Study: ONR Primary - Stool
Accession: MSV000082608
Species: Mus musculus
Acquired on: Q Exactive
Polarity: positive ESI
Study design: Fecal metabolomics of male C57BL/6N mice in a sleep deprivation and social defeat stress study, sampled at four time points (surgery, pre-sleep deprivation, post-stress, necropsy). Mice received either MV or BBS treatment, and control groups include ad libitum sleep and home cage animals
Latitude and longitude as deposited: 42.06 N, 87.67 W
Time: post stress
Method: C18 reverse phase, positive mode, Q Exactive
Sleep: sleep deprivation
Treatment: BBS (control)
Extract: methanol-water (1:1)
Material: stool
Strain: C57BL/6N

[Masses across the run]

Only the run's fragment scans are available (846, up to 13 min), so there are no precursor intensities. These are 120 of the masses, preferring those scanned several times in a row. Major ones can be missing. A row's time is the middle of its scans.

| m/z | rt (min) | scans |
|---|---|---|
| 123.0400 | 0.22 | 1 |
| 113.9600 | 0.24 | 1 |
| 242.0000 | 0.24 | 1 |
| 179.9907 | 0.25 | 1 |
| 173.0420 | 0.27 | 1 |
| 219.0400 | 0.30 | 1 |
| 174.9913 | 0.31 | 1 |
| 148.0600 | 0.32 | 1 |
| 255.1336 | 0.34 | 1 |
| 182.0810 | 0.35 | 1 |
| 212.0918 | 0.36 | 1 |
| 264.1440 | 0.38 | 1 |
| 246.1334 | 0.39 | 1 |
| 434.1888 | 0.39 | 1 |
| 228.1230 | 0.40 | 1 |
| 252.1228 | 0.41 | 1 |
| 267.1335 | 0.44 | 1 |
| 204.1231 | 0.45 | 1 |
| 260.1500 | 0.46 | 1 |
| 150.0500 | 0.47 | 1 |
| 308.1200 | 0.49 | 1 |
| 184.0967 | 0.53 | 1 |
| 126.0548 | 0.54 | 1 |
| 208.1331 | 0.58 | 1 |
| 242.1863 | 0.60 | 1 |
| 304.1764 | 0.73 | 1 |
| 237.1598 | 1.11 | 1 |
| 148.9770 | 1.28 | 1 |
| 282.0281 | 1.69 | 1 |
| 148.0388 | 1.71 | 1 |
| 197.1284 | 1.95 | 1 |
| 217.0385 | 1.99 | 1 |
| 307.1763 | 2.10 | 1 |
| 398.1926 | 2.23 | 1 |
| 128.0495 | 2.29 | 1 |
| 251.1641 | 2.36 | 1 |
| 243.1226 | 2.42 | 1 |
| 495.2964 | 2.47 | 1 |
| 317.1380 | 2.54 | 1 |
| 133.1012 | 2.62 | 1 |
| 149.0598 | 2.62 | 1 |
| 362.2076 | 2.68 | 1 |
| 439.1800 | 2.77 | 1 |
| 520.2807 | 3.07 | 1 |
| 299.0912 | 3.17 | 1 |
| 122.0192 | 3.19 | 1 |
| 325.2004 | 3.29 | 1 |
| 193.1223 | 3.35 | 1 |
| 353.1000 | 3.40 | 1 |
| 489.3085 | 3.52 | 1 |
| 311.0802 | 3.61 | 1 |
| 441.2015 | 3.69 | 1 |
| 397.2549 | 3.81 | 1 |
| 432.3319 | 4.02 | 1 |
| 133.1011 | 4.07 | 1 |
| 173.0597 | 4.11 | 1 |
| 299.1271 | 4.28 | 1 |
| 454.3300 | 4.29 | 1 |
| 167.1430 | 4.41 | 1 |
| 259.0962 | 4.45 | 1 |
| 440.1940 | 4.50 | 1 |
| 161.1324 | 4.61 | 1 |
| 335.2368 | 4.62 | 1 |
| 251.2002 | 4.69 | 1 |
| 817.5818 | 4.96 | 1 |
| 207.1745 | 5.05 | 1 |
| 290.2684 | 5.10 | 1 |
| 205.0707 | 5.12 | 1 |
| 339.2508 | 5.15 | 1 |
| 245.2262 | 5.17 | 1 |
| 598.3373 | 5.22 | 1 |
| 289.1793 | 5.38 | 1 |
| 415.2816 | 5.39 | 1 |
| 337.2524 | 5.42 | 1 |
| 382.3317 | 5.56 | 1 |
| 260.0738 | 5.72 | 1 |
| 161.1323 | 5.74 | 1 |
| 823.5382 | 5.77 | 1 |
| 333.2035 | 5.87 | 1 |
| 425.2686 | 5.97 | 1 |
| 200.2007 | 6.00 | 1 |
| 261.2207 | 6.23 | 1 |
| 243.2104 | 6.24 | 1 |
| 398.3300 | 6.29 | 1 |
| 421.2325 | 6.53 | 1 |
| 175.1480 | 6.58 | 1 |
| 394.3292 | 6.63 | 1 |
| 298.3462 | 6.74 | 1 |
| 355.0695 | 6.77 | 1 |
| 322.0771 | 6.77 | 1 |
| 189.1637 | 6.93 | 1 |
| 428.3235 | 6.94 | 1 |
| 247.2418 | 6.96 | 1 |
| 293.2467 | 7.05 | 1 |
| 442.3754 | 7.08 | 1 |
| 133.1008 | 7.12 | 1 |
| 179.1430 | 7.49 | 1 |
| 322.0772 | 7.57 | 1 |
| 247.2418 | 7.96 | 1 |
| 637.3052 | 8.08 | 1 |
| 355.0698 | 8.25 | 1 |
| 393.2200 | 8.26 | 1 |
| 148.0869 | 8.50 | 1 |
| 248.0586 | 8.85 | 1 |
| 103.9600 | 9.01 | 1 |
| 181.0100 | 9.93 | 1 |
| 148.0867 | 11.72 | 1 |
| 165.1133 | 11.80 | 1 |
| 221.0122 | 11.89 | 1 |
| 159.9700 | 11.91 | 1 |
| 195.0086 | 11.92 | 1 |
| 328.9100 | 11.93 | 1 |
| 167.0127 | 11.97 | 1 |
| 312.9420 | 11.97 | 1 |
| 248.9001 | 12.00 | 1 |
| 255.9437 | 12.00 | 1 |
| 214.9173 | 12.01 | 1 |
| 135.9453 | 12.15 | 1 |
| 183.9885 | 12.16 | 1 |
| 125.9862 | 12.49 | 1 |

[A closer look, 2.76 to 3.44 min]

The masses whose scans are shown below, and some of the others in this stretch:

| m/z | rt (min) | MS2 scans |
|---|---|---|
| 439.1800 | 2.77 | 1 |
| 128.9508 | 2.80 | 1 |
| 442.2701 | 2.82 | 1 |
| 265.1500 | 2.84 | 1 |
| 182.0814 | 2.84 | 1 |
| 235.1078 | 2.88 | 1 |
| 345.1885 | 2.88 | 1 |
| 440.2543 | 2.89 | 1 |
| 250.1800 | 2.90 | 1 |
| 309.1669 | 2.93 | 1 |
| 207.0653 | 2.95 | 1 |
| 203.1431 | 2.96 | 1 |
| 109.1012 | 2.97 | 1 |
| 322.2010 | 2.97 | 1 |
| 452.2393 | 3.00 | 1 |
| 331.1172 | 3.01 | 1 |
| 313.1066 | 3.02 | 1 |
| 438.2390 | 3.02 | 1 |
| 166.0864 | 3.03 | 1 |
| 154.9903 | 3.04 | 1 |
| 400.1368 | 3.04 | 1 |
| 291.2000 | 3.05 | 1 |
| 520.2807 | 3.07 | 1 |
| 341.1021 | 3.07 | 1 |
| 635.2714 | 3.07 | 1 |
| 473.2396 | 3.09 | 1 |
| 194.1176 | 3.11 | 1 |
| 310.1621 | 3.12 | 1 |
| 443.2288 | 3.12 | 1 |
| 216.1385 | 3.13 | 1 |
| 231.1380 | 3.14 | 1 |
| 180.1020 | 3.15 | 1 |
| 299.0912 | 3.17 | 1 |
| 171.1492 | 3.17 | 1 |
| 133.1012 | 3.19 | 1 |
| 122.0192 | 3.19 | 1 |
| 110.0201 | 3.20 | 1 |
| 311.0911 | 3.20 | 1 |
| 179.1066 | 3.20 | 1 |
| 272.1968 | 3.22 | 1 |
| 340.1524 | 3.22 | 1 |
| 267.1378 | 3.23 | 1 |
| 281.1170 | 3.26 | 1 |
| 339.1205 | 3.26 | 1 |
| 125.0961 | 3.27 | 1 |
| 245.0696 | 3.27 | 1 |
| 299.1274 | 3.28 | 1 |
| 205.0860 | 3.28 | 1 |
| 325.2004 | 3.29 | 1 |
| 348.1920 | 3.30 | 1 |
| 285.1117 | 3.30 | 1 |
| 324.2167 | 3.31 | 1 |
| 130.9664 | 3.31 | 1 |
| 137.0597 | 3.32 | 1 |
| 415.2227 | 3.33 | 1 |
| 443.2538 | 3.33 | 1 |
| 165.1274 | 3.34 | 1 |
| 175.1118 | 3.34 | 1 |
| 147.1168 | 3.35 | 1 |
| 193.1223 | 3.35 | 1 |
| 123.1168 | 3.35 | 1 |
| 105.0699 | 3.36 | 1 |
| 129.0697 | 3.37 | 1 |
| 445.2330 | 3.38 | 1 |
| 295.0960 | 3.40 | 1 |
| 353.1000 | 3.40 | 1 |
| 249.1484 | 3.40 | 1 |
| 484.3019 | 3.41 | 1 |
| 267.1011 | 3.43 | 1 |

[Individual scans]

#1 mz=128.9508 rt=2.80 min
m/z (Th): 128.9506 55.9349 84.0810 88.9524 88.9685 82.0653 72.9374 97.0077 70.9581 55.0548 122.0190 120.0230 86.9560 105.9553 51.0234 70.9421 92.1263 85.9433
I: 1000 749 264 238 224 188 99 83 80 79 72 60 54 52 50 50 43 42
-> Likely inorganic or metal-containing ion.

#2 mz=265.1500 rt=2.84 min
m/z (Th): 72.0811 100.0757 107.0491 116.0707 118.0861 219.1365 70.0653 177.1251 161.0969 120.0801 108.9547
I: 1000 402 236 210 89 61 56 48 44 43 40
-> Ranked ion formulas (unconfirmed): C9H21N4O5+ 0.58. The first would be C9H20N4O5 as [M+H]+. If C9H21N4O5+: peaks explained: 120.0801 C8H10N+, 118.0861 C5H12NO2+, 116.0707 C5H10NO2+, 107.0491 C7H7O+, 100.0757 C5H10NO+, 72.0811 C4H10N+, 70.0653 C4H8N+.

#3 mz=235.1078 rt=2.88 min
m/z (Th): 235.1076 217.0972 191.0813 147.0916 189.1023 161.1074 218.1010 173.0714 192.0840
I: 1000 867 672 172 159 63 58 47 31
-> Tentatively 4-(2-hydroxyethyl)-6,7-dimethyl-1H-quinoxaline-2,3-dione, Cc1cc2[nH]c(=O)c(=O)n(CCO)c2cc1C (C12H14N2O3, [M+H]+).
Assigned peaks:
  m/z 147.0916 C9H11N2+ loss of C3H4O3
  m/z 161.1074 C10H13N2+ loss of C2H2O3
  m/z 173.0714 C10H9N2O+ loss of C2H6O2
  m/z 189.1023 C11H13N2O+ loss of CH2O2
  m/z 191.0813 C10H11N2O2+ loss of C2H4O
  m/z 217.0972 C12H13N2O2+ loss of H2O
  m/z 235.1076 C12H15N2O3+ (precursor)
Ranked candidates for C12H14N2O3 [M+H]+:
  4-(2-hydroxyethyl)-6,7-dimethyl-1H-quinoxaline-2,3-dione, Cc1cc2[nH]c(=O)c(=O)n(CCO)c2cc1C, p=56%
  something else, p=44%

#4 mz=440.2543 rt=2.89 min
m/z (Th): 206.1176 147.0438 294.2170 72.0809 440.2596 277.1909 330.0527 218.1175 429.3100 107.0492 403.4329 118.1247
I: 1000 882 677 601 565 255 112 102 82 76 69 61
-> Ranked ion formulas (unconfirmed): C25H34N3O4+ 0.84. The first would be C25H33N3O4 as [M+H]+. If C25H34N3O4+: fragments: 294.2170 C16H28N3O2+, 277.1909 C16H25N2O2+, 218.1175 C13H16NO2+, 206.1176 C12H16NO2+, 147.0438 C9H7O2+, 107.0492 C7H7O+, 72.0809 C4H10N+.

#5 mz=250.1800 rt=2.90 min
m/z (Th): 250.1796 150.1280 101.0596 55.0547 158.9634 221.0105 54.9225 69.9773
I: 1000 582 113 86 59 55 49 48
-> Tentative composition C15H24NO2+.
Assigned peaks:
  m/z 55.0547 C4H7+ loss of C11H17NO2
  m/z 101.0596 C5H9O2+ loss of C10H15N
  m/z 150.1280 C10H16N+ loss of C5H8O2
  m/z 250.1796 C15H24NO2+ (precursor)

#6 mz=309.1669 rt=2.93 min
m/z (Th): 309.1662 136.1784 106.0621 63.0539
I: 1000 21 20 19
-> Tentative composition C15H26NaO5+. This scan alone may not settle the call.

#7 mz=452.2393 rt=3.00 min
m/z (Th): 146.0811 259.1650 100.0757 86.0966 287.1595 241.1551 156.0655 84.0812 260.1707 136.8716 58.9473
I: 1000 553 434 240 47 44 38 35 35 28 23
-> C22H34N3O7+; most likely C22H33N3O7 as [M+H]+. No structure assigned. Likely class: Carboxylic acids and derivatives.
Assigned peaks:
  m/z 86.0966 C5H12N+
  m/z 100.0757 C5H10NO+
  m/z 146.0811 C6H12NO3+
  m/z 241.1551 C12H21N2O3+
  m/z 259.1650 C12H23N2O4+ loss of C10H11NO3
  m/z 287.1595 C13H23N2O5+ loss of C9H11NO2

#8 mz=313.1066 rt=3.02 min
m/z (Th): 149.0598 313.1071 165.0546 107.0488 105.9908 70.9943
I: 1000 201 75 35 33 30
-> Tentative composition C18H17O5+.
Assigned peaks:
  m/z 149.0598 C9H9O2+ loss of C9H8O3
  m/z 165.0546 C9H9O3+ loss of C9H8O2
  m/z 313.1071 C18H17O5+ (precursor)

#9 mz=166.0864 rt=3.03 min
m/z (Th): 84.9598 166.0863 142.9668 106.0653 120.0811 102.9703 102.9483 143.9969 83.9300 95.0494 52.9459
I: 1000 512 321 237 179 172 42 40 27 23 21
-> Composition C9H12NO2+; not identified further. Much of the strong signal is not assigned to this ion.

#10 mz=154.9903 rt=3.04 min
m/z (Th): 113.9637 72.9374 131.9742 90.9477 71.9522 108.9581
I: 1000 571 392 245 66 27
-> Likely inorganic or metal-containing ion.

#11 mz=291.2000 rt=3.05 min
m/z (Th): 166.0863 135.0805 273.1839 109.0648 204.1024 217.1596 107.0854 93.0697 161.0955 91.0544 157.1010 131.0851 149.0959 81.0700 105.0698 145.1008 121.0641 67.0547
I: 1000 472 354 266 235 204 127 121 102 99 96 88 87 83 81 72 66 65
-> By mass alone: 91.0544 C7H7+, 81.0700 C6H9+, 67.0547 C5H7+.

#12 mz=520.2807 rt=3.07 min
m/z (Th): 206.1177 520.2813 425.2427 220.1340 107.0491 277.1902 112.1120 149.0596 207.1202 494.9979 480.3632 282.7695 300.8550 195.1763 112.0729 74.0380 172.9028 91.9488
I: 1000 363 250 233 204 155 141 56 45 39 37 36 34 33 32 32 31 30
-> Tentative composition C30H38N3O5+. This scan alone may not settle the call.
Assigned peaks:
  m/z 107.0491 C7H7O+
  m/z 112.1120 C7H14N+
  m/z 149.0596 C9H9O2+
  m/z 206.1177 C12H16NO2+
  m/z 220.1340 C13H18NO2+
  m/z 277.1902 C16H25N2O2+
  m/z 425.2427 C25H33N2O4+ loss of C5H5NO
  m/z 520.2813 C30H38N3O5+ (precursor)

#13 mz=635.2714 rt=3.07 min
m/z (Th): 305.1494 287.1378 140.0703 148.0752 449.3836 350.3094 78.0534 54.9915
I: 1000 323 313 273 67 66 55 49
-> C31H41N2O12+; most likely C31H40N2O12 as [M+H]+. No structure assigned. What was isolated is the M+2 isotope of that ion.

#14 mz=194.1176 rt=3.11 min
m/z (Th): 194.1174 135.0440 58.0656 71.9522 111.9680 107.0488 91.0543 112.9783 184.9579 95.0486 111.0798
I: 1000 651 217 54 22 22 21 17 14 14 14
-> [M]+ of C11H16NO2; a weak lead is (4-carboxyphenyl)methyl-trimethylazanium, C[N+](C)(C)Cc1ccc(C(=O)O)cc1 or something close to it.
Assigned peaks:
  m/z 58.0656 C3H8N+ loss of C8H8O2
  m/z 135.0440 C8H7O2+ loss of C3H9N
  m/z 194.1174 C11H16NO2+ (precursor)
Ranked candidates for C11H16NO2 [M]+:
  (4-carboxyphenyl)methyl-trimethylazanium, C[N+](C)(C)Cc1ccc(C(=O)O)cc1, p=50%
  (3-carboxyphenyl)methyl-trimethylazanium, C[N+](C)(C)Cc1cccc(C(=O)O)c1, p=6%
  something else, p=44%

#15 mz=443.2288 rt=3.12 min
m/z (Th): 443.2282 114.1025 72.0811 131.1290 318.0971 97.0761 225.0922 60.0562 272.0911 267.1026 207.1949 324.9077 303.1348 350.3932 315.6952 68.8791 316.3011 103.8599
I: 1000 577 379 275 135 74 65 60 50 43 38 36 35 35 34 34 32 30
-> C23H31N4O5+; most likely C23H30N4O5 as [M+H]+. No structure assigned.
Assigned peaks:
  m/z 72.0811 C4H10N+
  m/z 97.0761 C5H9N2+
  m/z 114.1025 C5H12N3+
  m/z 131.1290 C5H15N4+
  m/z 267.1026 C17H15O3+ loss of C6H16N4O2
  m/z 272.0911 C15H14NO4+ loss of C8H17N3O
  m/z 303.1348 C16H19N2O4+ loss of C7H12N2O
  m/z 318.0971 C14H14N4O5+•
  m/z 443.2282 C23H31N4O5+ (precursor)

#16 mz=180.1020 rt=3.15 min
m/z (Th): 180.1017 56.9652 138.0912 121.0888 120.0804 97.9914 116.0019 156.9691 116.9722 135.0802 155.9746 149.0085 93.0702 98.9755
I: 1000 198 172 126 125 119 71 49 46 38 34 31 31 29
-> Composition C10H14NO2+; not identified further.

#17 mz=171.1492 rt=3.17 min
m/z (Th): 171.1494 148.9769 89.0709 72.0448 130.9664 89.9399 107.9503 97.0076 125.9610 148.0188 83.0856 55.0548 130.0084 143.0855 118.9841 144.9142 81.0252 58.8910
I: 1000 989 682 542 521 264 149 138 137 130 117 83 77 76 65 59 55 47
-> Tentative composition C9H19N2O+.

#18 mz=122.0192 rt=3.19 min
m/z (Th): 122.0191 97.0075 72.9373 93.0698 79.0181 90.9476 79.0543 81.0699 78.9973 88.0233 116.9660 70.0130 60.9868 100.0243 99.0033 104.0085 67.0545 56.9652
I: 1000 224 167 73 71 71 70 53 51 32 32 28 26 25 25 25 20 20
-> Precursor loses H2O to 104.0085.

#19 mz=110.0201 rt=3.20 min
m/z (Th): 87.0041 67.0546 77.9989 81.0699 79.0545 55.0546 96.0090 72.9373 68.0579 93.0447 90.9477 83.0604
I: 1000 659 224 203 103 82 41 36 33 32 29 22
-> Likely inorganic or metal-containing ion. This scan alone may not settle the call.

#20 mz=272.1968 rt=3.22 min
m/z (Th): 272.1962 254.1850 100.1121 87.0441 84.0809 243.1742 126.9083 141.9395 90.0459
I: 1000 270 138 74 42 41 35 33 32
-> Tentative composition C13H26N3O3+.

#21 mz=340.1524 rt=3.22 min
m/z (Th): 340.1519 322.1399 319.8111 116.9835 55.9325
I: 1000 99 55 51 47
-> Tentative composition C18H23NNaO4+. This scan alone may not settle the call.

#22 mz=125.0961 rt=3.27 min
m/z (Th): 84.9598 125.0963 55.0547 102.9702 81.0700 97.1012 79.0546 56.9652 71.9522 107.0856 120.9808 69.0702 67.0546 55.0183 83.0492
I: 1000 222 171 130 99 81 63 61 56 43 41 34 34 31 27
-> C8H13O+; most likely C8H12O as [M+H]+. No structure assigned. Much of the strong signal is not assigned to this ion.

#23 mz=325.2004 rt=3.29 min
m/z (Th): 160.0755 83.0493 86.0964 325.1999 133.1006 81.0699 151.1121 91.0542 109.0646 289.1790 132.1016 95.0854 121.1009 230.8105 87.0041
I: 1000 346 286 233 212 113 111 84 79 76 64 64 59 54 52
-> By mass alone: 151.1121 C10H15O+, 133.1006 C10H13+, 132.1016 C6H14NO2+, 121.1009 C9H13+, 109.0646 C7H9O+, 95.0854 C7H11+, 91.0542 C7H7+, 86.0964 C5H12N+, 83.0493 C5H7O+, 81.0699 C6H9+.

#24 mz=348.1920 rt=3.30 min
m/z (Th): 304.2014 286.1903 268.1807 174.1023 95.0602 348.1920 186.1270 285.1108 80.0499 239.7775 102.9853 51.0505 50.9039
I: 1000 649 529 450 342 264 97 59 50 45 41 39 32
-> Precursor loses CO2 to 304.2014. Ranked ion formulas (unconfirmed): C18H26N3O4+ 0.72. The first would be C18H25N3O4 as [M+H]+. If C18H26N3O4+: assigned product ions: 304.2014 C17H26N3O2+, 286.1903 C17H24N3O+, 268.1807 C17H22N3+, 186.1270 C13H16N+, 174.1023 C10H12N3+, 95.0602 C5H7N2+, 80.0499 C5H6N+.

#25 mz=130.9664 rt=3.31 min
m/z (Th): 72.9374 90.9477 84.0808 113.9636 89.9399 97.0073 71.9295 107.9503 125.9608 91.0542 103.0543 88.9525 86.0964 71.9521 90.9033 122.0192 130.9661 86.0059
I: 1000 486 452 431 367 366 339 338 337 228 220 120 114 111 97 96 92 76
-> Likely inorganic or metal-containing ion.

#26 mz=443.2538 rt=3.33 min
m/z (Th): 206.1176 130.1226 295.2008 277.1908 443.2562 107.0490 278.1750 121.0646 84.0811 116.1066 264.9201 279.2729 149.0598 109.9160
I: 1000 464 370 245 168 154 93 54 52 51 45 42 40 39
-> C25H35N2O5+; most likely C25H34N2O5 as [M+H]+. No structure assigned.
Assigned peaks:
  m/z 84.0811 C5H10N+
  m/z 107.0490 C7H7O+
  m/z 116.1066 C6H14NO+
  m/z 121.0646 C8H9O+
  m/z 130.1226 C7H16NO+
  m/z 149.0598 C9H9O2+
  m/z 206.1176 C12H16NO2+
  m/z 277.1908 C16H25N2O2+ loss of C9H10O3
  m/z 278.1750 C16H24NO3+ loss of C9H11NO2
  m/z 295.2008 C16H27N2O3+ loss of C9H8O2
  m/z 443.2562 C25H35N2O5+ (precursor)
Ranked candidates for C25H34N2O5 [M+H]+:
  O=C(CCc1ccc(O)cc1)NCCCN(CCCCO)C(=O)CCc1ccc(O)cc1 (in silico), p=18%
  something else, p=82%

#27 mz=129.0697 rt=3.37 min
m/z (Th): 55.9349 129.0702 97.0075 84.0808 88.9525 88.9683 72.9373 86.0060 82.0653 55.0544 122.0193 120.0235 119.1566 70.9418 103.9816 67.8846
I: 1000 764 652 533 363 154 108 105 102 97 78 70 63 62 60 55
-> No confident match or formula.

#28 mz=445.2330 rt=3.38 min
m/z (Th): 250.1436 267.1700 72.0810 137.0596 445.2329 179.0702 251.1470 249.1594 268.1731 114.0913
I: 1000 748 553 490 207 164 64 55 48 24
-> Tentatively JBIR-94, COc1cc(CCC(=O)NCCCCNC(=O)CCc2ccc(O)c(OC)c2)ccc1O (C24H32N2O6, [M+H]+). Likely class: Phenols.
Assigned peaks:
  m/z 72.0810 C4H10N+
  m/z 137.0596 C8H9O2+
  m/z 179.0702 C10H11O3+
  m/z 249.1594 C14H21N2O2+ loss of C10H12O4
  m/z 250.1436 C14H20NO3+ loss of C10H13NO3
  m/z 267.1700 C14H23N2O3+ loss of C10H10O3
  m/z 445.2329 C24H33N2O6+ (precursor)
Ranked candidates for C24H32N2O6 [M+H]+:
  JBIR-94, COc1cc(CCC(=O)NCCCCNC(=O)CCc2ccc(O)c(OC)c2)ccc1O, p=70%
  something else, p=30%

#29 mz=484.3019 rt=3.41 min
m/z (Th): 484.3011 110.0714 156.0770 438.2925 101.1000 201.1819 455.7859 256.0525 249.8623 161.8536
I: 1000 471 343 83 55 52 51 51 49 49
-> C24H42N3O7+; most likely C24H41N3O7 as [M+H]+. No structure assigned. Likely class: Carboxylic acids and derivatives.
Assigned peaks:
  m/z 110.0714 C5H8N3+
  m/z 156.0770 C6H10N3O2+
  m/z 484.3011 C24H42N3O7+ (precursor)
Ranked candidates for C24H41N3O7 [M+H]+:
  CC(CCCCCCCCCC(=O)NC(Cc1cnc[nH]1)C(=O)O)OC1OC(C)C(O)CC1O (in silico), p=11%
  something else, p=89%

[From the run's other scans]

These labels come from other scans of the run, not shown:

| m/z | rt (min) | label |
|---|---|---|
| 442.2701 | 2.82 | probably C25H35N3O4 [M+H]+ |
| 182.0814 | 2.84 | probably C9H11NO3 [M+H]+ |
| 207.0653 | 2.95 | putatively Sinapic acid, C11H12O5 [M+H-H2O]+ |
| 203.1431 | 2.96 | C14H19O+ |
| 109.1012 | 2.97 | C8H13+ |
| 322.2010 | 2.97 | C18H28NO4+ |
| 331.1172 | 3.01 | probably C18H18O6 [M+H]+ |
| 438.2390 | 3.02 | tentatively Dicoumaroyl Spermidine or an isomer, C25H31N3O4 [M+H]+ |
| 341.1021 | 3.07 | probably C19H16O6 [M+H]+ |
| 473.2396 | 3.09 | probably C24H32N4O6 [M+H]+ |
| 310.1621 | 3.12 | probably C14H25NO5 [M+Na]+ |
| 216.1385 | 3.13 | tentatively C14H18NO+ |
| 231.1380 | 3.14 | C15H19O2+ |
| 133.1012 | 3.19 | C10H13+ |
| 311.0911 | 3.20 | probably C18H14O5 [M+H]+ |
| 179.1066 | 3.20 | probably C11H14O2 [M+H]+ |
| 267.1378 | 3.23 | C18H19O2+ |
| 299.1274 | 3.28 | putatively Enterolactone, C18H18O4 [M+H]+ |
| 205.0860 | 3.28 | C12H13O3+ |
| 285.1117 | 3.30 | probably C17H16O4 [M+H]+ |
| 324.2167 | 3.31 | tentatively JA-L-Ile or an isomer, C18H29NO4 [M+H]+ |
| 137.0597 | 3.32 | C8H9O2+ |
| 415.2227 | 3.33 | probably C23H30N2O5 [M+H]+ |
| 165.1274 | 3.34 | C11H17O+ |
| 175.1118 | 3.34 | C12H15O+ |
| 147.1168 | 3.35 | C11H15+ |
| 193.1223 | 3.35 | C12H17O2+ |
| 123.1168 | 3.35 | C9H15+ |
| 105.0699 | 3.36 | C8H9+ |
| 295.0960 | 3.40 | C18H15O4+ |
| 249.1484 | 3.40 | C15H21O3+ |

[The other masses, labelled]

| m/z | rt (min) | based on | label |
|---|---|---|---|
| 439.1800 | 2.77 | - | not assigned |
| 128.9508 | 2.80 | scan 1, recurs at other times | probably an inorganic or metal-containing ion (perhaps background, or a peak's tail) |
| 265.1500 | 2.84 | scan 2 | not assigned |
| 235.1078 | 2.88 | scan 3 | tentatively 4-(2-hydroxyethyl)-6,7-dimethyl-1H-quinoxaline-2,3-dione, C12H14N2O3 [M+H]+ |
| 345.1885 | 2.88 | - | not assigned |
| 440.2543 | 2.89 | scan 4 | not assigned |
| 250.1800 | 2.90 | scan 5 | tentatively C15H24NO2+ |
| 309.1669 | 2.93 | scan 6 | tentatively C15H26NaO5+ |
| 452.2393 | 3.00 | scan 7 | probably C22H33N3O7 [M+H]+ |
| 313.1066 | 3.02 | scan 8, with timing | probably [M+H-H2O]+ of the molecule that gives 331.1172 (C18H18O6) |
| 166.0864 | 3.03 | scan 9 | probably C9H12NO2+ (the spectrum may be mixed) |
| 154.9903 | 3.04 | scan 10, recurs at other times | probably an inorganic or metal-containing ion (perhaps background, or a peak's tail) |
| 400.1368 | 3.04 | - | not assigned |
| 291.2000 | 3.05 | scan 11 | not assigned |
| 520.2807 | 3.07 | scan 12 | tentatively C30H38N3O5+ |
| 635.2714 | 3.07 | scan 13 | perhaps an isotope peak of C31H41N2O12+ |
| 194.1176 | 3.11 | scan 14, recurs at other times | tentatively (4-carboxyphenyl)methyl-trimethylazanium or an isomer, C11H16NO2 [M]+, usually a lab contaminant (perhaps background, or a peak's tail) |
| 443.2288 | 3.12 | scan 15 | probably C23H30N4O5 [M+H]+ |
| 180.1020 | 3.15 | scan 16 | probably C10H14NO2+ |
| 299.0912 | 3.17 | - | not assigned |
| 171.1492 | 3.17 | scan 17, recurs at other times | tentatively C9H19N2O+ (perhaps background, or a peak's tail) |
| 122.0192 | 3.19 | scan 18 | not assigned |
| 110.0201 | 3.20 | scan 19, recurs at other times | probably an inorganic or metal-containing ion (perhaps background, or a peak's tail) |
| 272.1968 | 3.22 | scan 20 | tentatively C13H26N3O3+ |
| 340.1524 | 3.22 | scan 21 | tentatively C18H23NNaO4+ |
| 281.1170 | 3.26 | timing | probably [M+H-H2O]+ of the molecule that gives 299.1274 (putatively Enterolactone) |
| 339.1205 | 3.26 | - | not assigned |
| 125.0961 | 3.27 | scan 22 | probably C8H12O [M+H]+ (the spectrum may be mixed) |
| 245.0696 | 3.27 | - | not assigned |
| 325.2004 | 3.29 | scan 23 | not assigned |
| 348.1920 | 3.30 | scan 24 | not assigned |
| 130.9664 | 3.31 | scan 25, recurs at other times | probably an inorganic or metal-containing ion (perhaps background, or a peak's tail) |
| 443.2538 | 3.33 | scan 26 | probably C25H34N2O5 [M+H]+ |
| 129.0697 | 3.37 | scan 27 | not assigned |
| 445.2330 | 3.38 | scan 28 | tentatively JBIR-94, C24H32N2O6 [M+H]+ |
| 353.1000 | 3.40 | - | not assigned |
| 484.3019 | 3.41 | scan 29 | probably C24H41N3O7 [M+H]+ |
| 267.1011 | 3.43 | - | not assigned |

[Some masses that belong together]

- At 3.01 min, 2 masses probably come from one molecule, C18H18O6: 331.1172 [M+H]+ and 313.1066 [M+H-H2O]+.
- At 3.28 min, 2 masses probably come from one molecule, putatively Enterolactone (C18H18O4): 299.1274 [M+H]+ and 281.1170 [M+H-H2O]+.